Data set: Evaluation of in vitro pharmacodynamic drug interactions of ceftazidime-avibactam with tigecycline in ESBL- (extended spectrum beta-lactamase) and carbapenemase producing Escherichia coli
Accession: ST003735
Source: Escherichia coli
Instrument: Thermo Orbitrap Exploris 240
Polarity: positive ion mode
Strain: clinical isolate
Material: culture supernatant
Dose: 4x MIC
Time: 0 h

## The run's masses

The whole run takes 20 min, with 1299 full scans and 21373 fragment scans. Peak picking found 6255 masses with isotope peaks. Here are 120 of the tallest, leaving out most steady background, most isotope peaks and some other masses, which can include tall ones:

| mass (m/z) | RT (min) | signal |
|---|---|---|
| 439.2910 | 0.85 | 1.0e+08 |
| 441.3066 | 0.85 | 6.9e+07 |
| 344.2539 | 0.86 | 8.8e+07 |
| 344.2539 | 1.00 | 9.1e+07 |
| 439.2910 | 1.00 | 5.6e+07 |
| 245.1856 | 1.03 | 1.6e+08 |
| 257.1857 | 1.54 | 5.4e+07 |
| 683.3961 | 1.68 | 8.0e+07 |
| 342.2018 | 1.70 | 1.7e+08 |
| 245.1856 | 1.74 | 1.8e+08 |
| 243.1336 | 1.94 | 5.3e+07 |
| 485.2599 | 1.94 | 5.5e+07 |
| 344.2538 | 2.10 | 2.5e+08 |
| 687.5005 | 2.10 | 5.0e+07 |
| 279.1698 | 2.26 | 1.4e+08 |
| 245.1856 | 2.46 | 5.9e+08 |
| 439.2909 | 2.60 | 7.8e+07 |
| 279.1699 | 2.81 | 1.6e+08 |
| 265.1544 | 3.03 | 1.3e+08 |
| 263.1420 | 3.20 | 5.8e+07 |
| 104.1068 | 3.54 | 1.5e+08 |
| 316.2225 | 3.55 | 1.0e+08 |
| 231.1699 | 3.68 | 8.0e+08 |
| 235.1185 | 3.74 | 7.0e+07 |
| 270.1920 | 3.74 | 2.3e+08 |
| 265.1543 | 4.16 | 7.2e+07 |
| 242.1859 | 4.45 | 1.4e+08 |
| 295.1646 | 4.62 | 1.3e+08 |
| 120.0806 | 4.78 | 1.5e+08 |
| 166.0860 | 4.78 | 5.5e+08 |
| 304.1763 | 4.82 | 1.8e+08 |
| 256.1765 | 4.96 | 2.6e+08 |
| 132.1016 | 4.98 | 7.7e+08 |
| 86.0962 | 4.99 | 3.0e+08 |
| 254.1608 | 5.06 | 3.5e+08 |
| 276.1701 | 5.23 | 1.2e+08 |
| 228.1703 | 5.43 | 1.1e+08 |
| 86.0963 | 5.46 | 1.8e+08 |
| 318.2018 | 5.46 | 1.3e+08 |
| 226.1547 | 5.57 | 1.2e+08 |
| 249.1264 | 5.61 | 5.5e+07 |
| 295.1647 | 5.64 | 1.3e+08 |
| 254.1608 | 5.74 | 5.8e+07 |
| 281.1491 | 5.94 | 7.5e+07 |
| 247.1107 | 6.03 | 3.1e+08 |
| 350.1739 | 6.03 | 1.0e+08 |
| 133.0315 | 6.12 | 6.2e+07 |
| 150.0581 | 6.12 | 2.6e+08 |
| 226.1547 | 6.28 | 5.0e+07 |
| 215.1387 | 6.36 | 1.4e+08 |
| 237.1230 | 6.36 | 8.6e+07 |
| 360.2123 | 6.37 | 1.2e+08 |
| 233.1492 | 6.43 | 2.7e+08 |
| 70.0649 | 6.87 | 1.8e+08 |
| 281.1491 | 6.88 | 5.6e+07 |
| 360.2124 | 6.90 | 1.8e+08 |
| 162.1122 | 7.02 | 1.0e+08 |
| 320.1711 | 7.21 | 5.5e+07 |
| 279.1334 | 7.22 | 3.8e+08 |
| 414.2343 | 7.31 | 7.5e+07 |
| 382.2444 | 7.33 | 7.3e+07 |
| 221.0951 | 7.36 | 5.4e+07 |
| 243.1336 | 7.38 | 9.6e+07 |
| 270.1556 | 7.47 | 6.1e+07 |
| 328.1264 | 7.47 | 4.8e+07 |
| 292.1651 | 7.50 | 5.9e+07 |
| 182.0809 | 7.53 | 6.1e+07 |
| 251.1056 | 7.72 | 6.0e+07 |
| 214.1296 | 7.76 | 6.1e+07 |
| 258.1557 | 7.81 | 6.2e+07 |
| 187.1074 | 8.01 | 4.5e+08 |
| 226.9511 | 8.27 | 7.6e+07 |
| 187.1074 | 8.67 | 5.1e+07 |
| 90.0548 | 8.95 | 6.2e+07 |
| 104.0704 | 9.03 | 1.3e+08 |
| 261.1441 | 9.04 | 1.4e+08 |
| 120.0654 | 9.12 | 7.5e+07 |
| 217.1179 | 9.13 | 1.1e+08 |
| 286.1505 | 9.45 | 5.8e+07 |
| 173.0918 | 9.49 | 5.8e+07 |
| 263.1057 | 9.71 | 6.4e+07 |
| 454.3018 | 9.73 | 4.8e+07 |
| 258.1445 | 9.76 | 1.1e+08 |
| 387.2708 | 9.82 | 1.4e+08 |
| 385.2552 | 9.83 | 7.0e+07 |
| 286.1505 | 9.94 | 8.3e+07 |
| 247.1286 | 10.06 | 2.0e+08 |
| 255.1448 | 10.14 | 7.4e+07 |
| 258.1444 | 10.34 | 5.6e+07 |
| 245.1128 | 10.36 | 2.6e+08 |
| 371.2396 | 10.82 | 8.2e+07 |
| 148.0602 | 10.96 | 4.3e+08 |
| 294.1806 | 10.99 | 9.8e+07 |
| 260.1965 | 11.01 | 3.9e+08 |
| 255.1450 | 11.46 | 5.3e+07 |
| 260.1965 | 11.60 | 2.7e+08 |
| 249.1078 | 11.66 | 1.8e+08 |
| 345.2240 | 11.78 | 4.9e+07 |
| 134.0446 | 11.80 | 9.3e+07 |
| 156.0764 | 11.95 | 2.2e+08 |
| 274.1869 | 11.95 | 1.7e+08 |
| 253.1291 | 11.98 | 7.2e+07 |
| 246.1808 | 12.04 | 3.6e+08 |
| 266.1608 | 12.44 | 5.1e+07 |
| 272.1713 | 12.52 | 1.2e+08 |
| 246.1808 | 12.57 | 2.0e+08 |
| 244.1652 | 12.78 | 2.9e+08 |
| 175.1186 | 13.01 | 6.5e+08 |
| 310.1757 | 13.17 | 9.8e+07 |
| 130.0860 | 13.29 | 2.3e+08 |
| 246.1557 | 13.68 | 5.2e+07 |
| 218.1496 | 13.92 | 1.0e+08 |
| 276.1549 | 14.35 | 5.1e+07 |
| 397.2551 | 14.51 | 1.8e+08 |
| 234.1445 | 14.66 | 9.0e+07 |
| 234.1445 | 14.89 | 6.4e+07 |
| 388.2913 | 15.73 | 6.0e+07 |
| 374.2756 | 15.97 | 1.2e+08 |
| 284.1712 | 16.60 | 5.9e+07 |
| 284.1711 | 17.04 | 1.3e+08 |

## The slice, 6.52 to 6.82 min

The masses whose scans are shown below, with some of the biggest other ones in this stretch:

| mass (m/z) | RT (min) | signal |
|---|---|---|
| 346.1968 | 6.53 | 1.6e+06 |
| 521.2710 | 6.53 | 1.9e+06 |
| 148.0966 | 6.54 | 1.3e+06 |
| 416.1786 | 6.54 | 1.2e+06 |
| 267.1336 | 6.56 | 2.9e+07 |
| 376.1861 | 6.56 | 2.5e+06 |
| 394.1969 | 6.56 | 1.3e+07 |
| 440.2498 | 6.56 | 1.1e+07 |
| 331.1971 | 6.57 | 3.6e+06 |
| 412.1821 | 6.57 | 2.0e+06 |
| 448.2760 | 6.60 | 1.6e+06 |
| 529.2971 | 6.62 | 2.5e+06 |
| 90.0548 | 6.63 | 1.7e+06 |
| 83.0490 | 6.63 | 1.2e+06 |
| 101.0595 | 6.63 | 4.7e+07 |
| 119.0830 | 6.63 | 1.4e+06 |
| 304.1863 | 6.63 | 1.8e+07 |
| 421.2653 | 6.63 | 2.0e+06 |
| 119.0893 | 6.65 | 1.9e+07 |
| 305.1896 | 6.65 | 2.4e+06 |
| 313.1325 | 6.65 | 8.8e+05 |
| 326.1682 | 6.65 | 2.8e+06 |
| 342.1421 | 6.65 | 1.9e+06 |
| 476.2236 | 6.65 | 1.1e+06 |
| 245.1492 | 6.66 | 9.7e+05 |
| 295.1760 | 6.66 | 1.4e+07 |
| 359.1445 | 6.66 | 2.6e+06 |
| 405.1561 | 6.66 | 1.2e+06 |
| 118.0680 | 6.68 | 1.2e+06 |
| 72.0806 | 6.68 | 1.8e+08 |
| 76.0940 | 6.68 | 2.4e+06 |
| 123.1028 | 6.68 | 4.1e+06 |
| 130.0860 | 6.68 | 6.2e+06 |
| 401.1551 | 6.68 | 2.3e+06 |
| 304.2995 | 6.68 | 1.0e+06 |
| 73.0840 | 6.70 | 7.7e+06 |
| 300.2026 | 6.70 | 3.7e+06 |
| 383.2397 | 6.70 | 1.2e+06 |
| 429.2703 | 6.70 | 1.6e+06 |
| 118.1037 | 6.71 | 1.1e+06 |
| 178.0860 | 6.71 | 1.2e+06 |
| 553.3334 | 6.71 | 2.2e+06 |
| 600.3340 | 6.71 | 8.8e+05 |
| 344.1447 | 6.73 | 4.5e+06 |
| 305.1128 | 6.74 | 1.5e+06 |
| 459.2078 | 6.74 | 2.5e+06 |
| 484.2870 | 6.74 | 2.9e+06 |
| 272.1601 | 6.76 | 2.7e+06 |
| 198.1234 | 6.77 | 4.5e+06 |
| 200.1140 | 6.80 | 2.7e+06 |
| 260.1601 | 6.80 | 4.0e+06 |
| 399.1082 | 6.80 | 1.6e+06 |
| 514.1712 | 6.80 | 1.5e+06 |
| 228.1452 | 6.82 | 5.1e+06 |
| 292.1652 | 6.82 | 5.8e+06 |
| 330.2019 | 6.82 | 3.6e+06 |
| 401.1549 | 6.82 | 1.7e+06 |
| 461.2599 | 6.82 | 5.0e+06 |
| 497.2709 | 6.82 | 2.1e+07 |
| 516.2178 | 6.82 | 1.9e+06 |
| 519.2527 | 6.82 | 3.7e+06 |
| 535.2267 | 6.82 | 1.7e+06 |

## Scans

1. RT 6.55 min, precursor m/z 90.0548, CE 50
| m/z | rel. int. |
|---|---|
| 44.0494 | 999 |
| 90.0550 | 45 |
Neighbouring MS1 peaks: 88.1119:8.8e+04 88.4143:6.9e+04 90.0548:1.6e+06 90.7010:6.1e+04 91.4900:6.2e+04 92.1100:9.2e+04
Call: Precursor loses CH2O2 to 44.0494. [M+H]+ of C3H7NO2; best candidate, uncertain: Alanine, CC(N)C(=O)O. Likely class: Carboxylic acids and derivatives.
Structure candidates for C3H7NO2 [M+H]+, most likely first: Alanine, CC(N)C(=O)O: 51%; Sarcosine, CNCC(=O)O: 13%; not listed: 36%

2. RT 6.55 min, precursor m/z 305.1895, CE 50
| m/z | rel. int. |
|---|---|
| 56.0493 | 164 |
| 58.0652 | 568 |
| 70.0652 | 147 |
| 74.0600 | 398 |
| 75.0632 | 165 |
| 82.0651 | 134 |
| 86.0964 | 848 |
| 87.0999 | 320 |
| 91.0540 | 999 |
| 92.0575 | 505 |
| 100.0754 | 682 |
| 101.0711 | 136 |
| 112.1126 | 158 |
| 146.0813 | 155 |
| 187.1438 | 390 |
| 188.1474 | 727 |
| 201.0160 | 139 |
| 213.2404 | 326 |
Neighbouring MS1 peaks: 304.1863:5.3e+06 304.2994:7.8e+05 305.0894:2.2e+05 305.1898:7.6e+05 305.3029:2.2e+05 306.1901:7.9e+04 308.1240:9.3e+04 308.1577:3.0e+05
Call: Tentatively Thr-Ile-Ala, CCC(C)C(NC(=O)C(N)C(C)O)C(=O)NC(C)C(=O)O or a related isomer (C13H25N3O5, [M+H]+). The selected precursor is its M+1 isotope peak.

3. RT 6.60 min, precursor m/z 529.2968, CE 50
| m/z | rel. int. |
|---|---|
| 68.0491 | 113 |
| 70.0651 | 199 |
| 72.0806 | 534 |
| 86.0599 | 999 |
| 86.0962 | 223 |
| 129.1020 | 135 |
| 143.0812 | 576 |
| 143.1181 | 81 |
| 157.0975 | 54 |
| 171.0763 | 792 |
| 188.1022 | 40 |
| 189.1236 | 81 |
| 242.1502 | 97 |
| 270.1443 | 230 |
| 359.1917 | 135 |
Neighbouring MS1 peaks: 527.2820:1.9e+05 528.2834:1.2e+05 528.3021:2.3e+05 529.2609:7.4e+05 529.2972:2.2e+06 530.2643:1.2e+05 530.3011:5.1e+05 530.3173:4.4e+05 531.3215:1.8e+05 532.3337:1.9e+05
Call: Ion C23H41N6O8+, likely [M+H]+ of C23H40N6O8; structure open. Likely class: Carboxylic acids and derivatives.

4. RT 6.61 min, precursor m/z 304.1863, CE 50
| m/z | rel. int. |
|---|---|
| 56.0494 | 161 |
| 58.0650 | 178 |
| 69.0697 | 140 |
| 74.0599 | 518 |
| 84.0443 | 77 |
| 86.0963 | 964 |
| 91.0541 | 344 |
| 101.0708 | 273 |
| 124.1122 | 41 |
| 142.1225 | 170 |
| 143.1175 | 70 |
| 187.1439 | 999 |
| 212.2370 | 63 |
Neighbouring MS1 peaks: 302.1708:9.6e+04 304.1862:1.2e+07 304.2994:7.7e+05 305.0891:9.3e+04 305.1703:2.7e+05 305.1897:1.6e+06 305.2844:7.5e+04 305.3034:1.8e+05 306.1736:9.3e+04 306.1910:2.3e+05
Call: Tentatively Thr-Ile-Ala, CCC(C)C(NC(=O)C(N)C(C)O)C(=O)NC(C)C(=O)O or a related isomer (C13H25N3O5, [M+H]+).

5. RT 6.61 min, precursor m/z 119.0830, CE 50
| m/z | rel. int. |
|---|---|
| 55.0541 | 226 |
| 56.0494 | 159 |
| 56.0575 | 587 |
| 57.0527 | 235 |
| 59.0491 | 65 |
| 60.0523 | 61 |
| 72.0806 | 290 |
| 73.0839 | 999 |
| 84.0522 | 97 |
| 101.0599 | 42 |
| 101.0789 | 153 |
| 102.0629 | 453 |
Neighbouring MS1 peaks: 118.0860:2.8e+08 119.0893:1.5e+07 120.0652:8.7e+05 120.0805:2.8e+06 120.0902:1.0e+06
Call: Fragments with one fitting formula: 72.0806 C4H10N+, 59.0491 C3H7O+, 56.0494 C3H6N+, 55.0541 C4H7+. No confident formula. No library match. The spectrum may be mixed.

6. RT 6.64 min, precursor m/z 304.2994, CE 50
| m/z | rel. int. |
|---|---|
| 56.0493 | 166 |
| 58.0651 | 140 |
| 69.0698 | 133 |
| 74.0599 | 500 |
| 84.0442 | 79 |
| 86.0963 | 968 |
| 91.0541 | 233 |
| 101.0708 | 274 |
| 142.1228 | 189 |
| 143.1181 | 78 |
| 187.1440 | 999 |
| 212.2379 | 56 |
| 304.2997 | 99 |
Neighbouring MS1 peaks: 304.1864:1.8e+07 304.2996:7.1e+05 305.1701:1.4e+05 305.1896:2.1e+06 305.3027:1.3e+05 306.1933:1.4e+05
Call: The ion is C21H38N+. Some main peaks are unassigned, so the spectrum may be mixed. The spectrum may be mixed.

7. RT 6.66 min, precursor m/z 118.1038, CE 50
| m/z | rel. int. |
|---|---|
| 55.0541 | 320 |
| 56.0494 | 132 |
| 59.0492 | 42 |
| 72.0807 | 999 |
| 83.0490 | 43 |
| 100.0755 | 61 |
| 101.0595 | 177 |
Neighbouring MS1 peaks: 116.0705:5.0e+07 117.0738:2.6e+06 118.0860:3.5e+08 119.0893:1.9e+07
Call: No confident formula. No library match. The spectrum may be mixed.

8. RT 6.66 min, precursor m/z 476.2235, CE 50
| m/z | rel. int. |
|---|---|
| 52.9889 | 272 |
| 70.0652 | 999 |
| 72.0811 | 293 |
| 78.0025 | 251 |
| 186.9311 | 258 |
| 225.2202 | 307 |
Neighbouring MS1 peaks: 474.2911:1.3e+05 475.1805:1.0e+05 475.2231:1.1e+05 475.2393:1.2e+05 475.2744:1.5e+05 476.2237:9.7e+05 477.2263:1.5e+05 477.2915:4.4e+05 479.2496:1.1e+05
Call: Ion formula probably C20H35N4O7S+. The selected precursor is its M+1 isotope peak.

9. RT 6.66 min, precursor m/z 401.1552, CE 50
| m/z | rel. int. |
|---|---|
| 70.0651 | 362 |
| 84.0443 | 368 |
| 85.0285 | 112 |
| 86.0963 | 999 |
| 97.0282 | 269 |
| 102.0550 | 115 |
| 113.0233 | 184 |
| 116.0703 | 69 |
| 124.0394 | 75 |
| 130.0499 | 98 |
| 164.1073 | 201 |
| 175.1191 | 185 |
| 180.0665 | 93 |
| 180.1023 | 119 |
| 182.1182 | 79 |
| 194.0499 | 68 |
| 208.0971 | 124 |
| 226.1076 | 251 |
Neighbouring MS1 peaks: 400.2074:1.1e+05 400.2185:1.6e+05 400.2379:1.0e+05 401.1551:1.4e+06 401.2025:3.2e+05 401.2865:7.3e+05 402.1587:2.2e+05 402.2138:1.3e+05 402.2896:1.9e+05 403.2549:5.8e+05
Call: Ion formula probably C17H25N2O9+.

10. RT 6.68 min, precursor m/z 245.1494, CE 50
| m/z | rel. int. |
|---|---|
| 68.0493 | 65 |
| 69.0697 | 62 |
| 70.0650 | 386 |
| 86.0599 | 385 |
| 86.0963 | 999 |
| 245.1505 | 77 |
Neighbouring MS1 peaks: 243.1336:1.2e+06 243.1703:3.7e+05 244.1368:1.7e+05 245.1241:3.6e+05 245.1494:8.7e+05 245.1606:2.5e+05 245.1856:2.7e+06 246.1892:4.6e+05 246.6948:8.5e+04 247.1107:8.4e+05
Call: Ion C11H21N2O4+, likely [M+H]+ of C11H20N2O4; structure open. Likely class: Carboxylic acids and derivatives. The spectrum may be mixed.

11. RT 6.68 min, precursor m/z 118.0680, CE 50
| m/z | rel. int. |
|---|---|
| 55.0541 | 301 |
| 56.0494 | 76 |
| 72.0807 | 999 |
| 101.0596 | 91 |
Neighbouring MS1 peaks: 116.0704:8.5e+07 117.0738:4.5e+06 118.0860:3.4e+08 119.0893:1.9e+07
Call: Ion formula probably C5H12NS+. The spectrum may be mixed.

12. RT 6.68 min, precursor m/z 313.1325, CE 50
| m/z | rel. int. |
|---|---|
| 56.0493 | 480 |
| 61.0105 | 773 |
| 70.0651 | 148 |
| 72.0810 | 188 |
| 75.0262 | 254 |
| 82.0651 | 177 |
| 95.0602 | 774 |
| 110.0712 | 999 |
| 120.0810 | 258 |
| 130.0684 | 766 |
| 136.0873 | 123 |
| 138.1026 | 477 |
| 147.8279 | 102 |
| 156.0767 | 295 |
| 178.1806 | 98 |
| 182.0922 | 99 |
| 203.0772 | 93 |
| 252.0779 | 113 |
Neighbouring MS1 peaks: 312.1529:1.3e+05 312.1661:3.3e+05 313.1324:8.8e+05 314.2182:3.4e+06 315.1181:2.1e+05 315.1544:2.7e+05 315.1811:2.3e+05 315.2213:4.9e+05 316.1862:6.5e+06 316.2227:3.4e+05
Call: Ion formula probably C13H21N4O3S+.

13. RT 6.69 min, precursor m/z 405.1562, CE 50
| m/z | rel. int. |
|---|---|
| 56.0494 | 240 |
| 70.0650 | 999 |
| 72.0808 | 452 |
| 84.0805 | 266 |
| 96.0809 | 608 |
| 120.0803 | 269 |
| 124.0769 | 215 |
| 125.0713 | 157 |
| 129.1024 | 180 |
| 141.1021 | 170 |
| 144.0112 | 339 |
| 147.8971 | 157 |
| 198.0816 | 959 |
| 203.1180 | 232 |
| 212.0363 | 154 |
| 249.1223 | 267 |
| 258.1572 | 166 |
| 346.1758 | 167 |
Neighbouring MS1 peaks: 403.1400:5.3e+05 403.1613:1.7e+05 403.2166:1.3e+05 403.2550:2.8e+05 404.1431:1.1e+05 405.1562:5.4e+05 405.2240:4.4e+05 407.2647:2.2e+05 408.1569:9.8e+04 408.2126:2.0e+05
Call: Probably not a sample metabolite as such: iron adduct ion, FeC17H33O7+.

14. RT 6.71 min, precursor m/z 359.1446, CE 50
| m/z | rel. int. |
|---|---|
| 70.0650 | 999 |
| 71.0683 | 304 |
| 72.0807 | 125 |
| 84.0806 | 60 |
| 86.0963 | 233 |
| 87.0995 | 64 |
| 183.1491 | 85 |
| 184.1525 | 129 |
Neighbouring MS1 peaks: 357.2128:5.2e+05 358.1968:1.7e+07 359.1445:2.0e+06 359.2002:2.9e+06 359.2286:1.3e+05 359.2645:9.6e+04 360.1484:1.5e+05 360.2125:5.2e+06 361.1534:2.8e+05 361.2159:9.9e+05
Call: Ion formula probably C15H23N2O8+. The spectrum may be mixed.

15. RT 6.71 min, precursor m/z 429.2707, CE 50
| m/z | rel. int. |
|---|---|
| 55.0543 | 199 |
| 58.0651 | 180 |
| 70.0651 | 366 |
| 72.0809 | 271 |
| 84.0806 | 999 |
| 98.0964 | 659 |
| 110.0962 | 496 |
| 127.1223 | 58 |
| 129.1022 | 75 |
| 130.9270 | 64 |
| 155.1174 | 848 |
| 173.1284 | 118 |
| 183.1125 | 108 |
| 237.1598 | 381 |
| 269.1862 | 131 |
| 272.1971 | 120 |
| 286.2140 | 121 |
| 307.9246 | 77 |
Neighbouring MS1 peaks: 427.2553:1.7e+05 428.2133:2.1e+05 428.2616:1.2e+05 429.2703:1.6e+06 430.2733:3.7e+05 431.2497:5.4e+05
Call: Fragments with one fitting formula: 155.1174 C8H15N2O+, 110.0962 C7H12N+, 98.0964 C6H12N+, 84.0806 C5H10N+, 70.0651 C4H8N+. Candidate ion formulas, none certain: C20H37N4O6+, score 0.14. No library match.

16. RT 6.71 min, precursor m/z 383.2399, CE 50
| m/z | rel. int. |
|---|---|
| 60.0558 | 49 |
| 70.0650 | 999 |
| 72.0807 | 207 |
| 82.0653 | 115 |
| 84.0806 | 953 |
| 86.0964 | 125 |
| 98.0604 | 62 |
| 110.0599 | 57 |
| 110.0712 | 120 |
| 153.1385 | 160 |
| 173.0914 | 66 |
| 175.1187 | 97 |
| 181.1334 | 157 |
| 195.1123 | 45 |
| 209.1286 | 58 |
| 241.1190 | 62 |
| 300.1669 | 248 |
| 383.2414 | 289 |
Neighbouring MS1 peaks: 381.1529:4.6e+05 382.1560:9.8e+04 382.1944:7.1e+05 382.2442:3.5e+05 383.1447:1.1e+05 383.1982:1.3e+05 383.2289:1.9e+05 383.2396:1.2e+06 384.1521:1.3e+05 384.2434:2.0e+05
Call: Ion C17H31N6O4+, likely [M+H]+ of C17H30N6O4; structure open.

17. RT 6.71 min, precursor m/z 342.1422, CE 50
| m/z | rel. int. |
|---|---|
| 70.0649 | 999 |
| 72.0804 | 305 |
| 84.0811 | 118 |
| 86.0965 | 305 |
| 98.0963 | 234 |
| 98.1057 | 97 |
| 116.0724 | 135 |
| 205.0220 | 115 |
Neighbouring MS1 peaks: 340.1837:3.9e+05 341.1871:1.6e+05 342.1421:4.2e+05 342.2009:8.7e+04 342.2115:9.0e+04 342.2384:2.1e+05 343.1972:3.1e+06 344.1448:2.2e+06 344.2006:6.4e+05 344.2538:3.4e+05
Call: Appears at about the same time as scan 4, and together they fit one molecule, C13H25N3O5, as [M+H]+ there and [M+K]+ here. Tentatively Thr-Ile-Ala, CCC(C)C(NC(=O)C(N)C(C)O)C(=O)NC(C)C(=O)O or a related isomer (C13H25N3O5, [M+K]+). Another ion of the same compound would help confirm this.

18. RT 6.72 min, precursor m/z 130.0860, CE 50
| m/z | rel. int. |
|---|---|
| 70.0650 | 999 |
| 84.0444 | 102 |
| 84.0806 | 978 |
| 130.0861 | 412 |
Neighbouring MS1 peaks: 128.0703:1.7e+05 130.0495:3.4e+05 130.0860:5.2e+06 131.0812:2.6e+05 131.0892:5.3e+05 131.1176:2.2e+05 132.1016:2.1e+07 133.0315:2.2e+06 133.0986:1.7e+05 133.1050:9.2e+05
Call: Precursor loses CH2O2 to 84.0806, C2H6O to 84.0444, C2H4O2 to 70.0650. Ion C6H12NO2+, likely [M+H]+ of C6H11NO2; structure open.

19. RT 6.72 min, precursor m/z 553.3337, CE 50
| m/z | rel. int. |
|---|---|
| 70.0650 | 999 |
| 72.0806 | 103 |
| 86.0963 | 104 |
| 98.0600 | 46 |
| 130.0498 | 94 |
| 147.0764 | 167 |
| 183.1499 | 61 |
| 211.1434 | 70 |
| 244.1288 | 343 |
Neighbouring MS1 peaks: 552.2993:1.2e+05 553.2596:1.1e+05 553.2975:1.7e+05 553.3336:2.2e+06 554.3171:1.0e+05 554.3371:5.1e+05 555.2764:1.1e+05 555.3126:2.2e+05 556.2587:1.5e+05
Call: Tentatively CC(C)CC(N)C(=O)N1CCCC1C(=O)NC(C(=O)N1CCCC1C(=O)NC(CCC(N)=O)C(=O)O)C(C)C or a related isomer (C26H44N6O7, [M+H]+).

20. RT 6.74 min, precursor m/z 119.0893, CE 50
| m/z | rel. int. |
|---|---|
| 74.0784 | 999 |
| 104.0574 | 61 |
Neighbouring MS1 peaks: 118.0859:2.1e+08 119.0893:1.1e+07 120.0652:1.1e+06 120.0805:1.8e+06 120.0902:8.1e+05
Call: Ion formula probably C5H12NO2+. The selected precursor is its M+1 isotope peak.

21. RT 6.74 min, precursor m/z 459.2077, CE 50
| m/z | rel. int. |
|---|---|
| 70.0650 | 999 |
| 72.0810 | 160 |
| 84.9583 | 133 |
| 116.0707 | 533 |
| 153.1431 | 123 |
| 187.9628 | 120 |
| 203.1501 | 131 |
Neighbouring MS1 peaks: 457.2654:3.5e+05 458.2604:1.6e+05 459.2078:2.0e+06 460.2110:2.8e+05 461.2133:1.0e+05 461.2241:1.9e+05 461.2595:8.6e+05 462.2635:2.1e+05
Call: Fragments with one fitting formula: 116.0707 C5H10NO2+, 72.0810 C4H10N+, 70.0650 C4H8N+. Candidate ion formulas, none certain: C19H31N4O9+, score 0.40. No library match.

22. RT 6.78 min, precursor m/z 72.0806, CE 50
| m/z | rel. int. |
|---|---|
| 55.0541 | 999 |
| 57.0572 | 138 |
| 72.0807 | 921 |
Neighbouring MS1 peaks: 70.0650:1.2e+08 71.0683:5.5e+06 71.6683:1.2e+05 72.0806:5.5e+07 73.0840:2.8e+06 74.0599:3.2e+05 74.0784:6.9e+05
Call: Precursor loses NH3 to 55.0541. The ion is C4H10N+.

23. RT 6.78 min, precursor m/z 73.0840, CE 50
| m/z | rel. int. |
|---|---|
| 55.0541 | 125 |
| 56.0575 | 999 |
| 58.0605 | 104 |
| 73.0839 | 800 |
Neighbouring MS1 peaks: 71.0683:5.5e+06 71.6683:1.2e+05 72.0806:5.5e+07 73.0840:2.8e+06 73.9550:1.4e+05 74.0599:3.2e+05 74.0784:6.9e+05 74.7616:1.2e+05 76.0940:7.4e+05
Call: Precursor loses NH3 to 56.0575. The ion is C4H10N+. The selected precursor is its M+1 isotope peak.

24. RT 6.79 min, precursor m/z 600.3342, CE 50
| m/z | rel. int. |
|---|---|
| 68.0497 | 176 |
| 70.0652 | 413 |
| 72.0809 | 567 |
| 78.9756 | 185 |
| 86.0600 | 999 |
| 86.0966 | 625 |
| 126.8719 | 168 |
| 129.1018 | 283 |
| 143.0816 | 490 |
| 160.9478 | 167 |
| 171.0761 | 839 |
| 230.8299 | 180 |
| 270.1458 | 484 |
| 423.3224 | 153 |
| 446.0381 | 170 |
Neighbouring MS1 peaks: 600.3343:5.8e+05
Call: Ion C26H46N7O9+, likely [M+H]+ of C26H45N7O9; structure open.

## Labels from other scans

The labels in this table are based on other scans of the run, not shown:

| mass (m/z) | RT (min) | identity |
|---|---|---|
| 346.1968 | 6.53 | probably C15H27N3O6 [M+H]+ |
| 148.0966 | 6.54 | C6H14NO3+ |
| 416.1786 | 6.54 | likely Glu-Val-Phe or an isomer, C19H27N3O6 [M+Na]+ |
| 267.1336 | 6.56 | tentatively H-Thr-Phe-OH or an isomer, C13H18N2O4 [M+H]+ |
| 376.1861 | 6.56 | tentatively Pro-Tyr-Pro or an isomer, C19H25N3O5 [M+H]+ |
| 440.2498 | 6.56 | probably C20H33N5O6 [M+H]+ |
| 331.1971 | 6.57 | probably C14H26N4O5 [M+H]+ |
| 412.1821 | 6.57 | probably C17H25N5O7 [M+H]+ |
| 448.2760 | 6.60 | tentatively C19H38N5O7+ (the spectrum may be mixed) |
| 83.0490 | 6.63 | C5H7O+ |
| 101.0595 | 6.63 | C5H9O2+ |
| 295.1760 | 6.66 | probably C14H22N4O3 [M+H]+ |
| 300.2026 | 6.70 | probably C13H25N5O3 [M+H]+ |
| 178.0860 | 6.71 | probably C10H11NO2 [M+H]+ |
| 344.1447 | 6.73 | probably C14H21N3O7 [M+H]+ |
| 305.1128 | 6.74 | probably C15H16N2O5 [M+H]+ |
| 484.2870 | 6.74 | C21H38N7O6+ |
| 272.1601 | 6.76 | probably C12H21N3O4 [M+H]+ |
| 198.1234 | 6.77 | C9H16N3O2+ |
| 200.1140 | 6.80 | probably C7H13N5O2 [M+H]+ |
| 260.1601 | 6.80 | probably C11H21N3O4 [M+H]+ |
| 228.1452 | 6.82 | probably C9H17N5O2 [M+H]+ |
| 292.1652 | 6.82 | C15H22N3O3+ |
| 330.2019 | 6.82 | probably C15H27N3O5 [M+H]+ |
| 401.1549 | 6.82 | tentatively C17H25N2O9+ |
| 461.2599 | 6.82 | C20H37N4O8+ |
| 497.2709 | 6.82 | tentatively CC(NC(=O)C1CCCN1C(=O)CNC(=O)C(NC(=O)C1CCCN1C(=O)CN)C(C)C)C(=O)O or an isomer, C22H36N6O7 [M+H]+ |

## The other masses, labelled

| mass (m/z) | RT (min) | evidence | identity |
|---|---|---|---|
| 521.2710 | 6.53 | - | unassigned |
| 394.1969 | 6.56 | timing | probably [M+H]+ of the molecule that gives 416.1786 (likely Glu-Val-Phe or an isomer) |
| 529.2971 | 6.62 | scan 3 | probably C23H40N6O8 [M+H]+ |
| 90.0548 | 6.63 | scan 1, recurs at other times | tentatively Alanine, C3H7NO2 [M+H]+ (perhaps background, or a peak's tail) |
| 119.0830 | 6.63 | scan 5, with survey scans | probably an isotope peak of 118.0860 |
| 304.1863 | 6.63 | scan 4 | tentatively Thr-Ile-Ala or an isomer, C13H25N3O5 [M+H]+ |
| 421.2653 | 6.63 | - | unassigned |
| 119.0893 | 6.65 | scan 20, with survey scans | probably an isotope peak of 118.0860 |
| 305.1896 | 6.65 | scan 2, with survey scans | probably an isotope peak of 304.1863 |
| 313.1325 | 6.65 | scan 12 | tentatively C13H21N4O3S+ |
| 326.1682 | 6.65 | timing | probably [M+Na]+ of the molecule that gives 304.1863 (tentatively Thr-Ile-Ala or an isomer) |
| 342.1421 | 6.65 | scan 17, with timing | probably [M+K]+ of the molecule that gives 304.1863 (tentatively Thr-Ile-Ala or an isomer) |
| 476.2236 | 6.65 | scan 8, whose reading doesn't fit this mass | unassigned |
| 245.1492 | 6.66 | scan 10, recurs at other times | probably C11H20N2O4 [M+H]+ (the spectrum may be mixed) (perhaps background, or a peak's tail) |
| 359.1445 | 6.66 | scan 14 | tentatively C15H23N2O8+ (the spectrum may be mixed) |
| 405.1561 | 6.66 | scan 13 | probably an iron adduct ion |
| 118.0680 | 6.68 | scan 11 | tentatively C5H12NS+ (the spectrum may be mixed) |
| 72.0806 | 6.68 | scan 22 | C4H10N+ |
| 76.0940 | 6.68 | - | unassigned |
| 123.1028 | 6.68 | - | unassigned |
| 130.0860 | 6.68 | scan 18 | probably C6H11NO2 [M+H]+ |
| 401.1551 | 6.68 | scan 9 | tentatively C17H25N2O9+ |
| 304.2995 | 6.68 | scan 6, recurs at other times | probably C21H38N+ (the spectrum may be mixed) (perhaps background, or a peak's tail) |
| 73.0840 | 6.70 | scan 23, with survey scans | probably an isotope peak of 72.0806 |
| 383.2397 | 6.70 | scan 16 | probably C17H30N6O4 [M+H]+ |
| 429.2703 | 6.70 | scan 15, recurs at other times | unassigned (perhaps background, or a peak's tail) |
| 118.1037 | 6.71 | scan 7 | unassigned |
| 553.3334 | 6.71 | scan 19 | tentatively CC(C)CC(N)C(=O)N1CCCC1C(=O)NC(C(=O)N1CCCC1C(=O)NC(CCC(N)=O)C(=O)O)C(C)C or an isomer, C26H44N6O7 [M+H]+ |
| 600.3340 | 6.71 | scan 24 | probably C26H45N7O9 [M+H]+ |
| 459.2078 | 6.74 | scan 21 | unassigned |
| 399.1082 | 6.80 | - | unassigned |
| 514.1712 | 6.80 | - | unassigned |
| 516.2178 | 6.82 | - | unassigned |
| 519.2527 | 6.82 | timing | probably [M+Na]+ of the molecule that gives 497.2709 (C22H36N6O7) |
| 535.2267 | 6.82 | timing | probably [M+K]+ of the molecule that gives 497.2709 (C22H36N6O7) |

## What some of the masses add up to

- At 6.54 min, 2 masses probably come from one molecule, likely Glu-Val-Phe or an isomer (C19H27N3O6): 416.1786 [M+Na]+ and 394.1969 [M+H]+.
- At 6.63 min, 3 masses probably come from one molecule, tentatively Thr-Ile-Ala or an isomer (C13H25N3O5): 304.1863 [M+H]+, 326.1682 [M+Na]+ and 342.1421 [M+K]+.
- At 6.82 min, 3 masses probably come from one molecule, tentatively CC(NC(=O)C1CCCN1C(=O)CNC(=O)C(NC(=O)C1CCCN1C(=O)CN)C(C)C)C(=O)O or an isomer (C22H36N6O7): 497.2709 [M+H]+, 519.2527 [M+Na]+ and 535.2267 [M+K]+.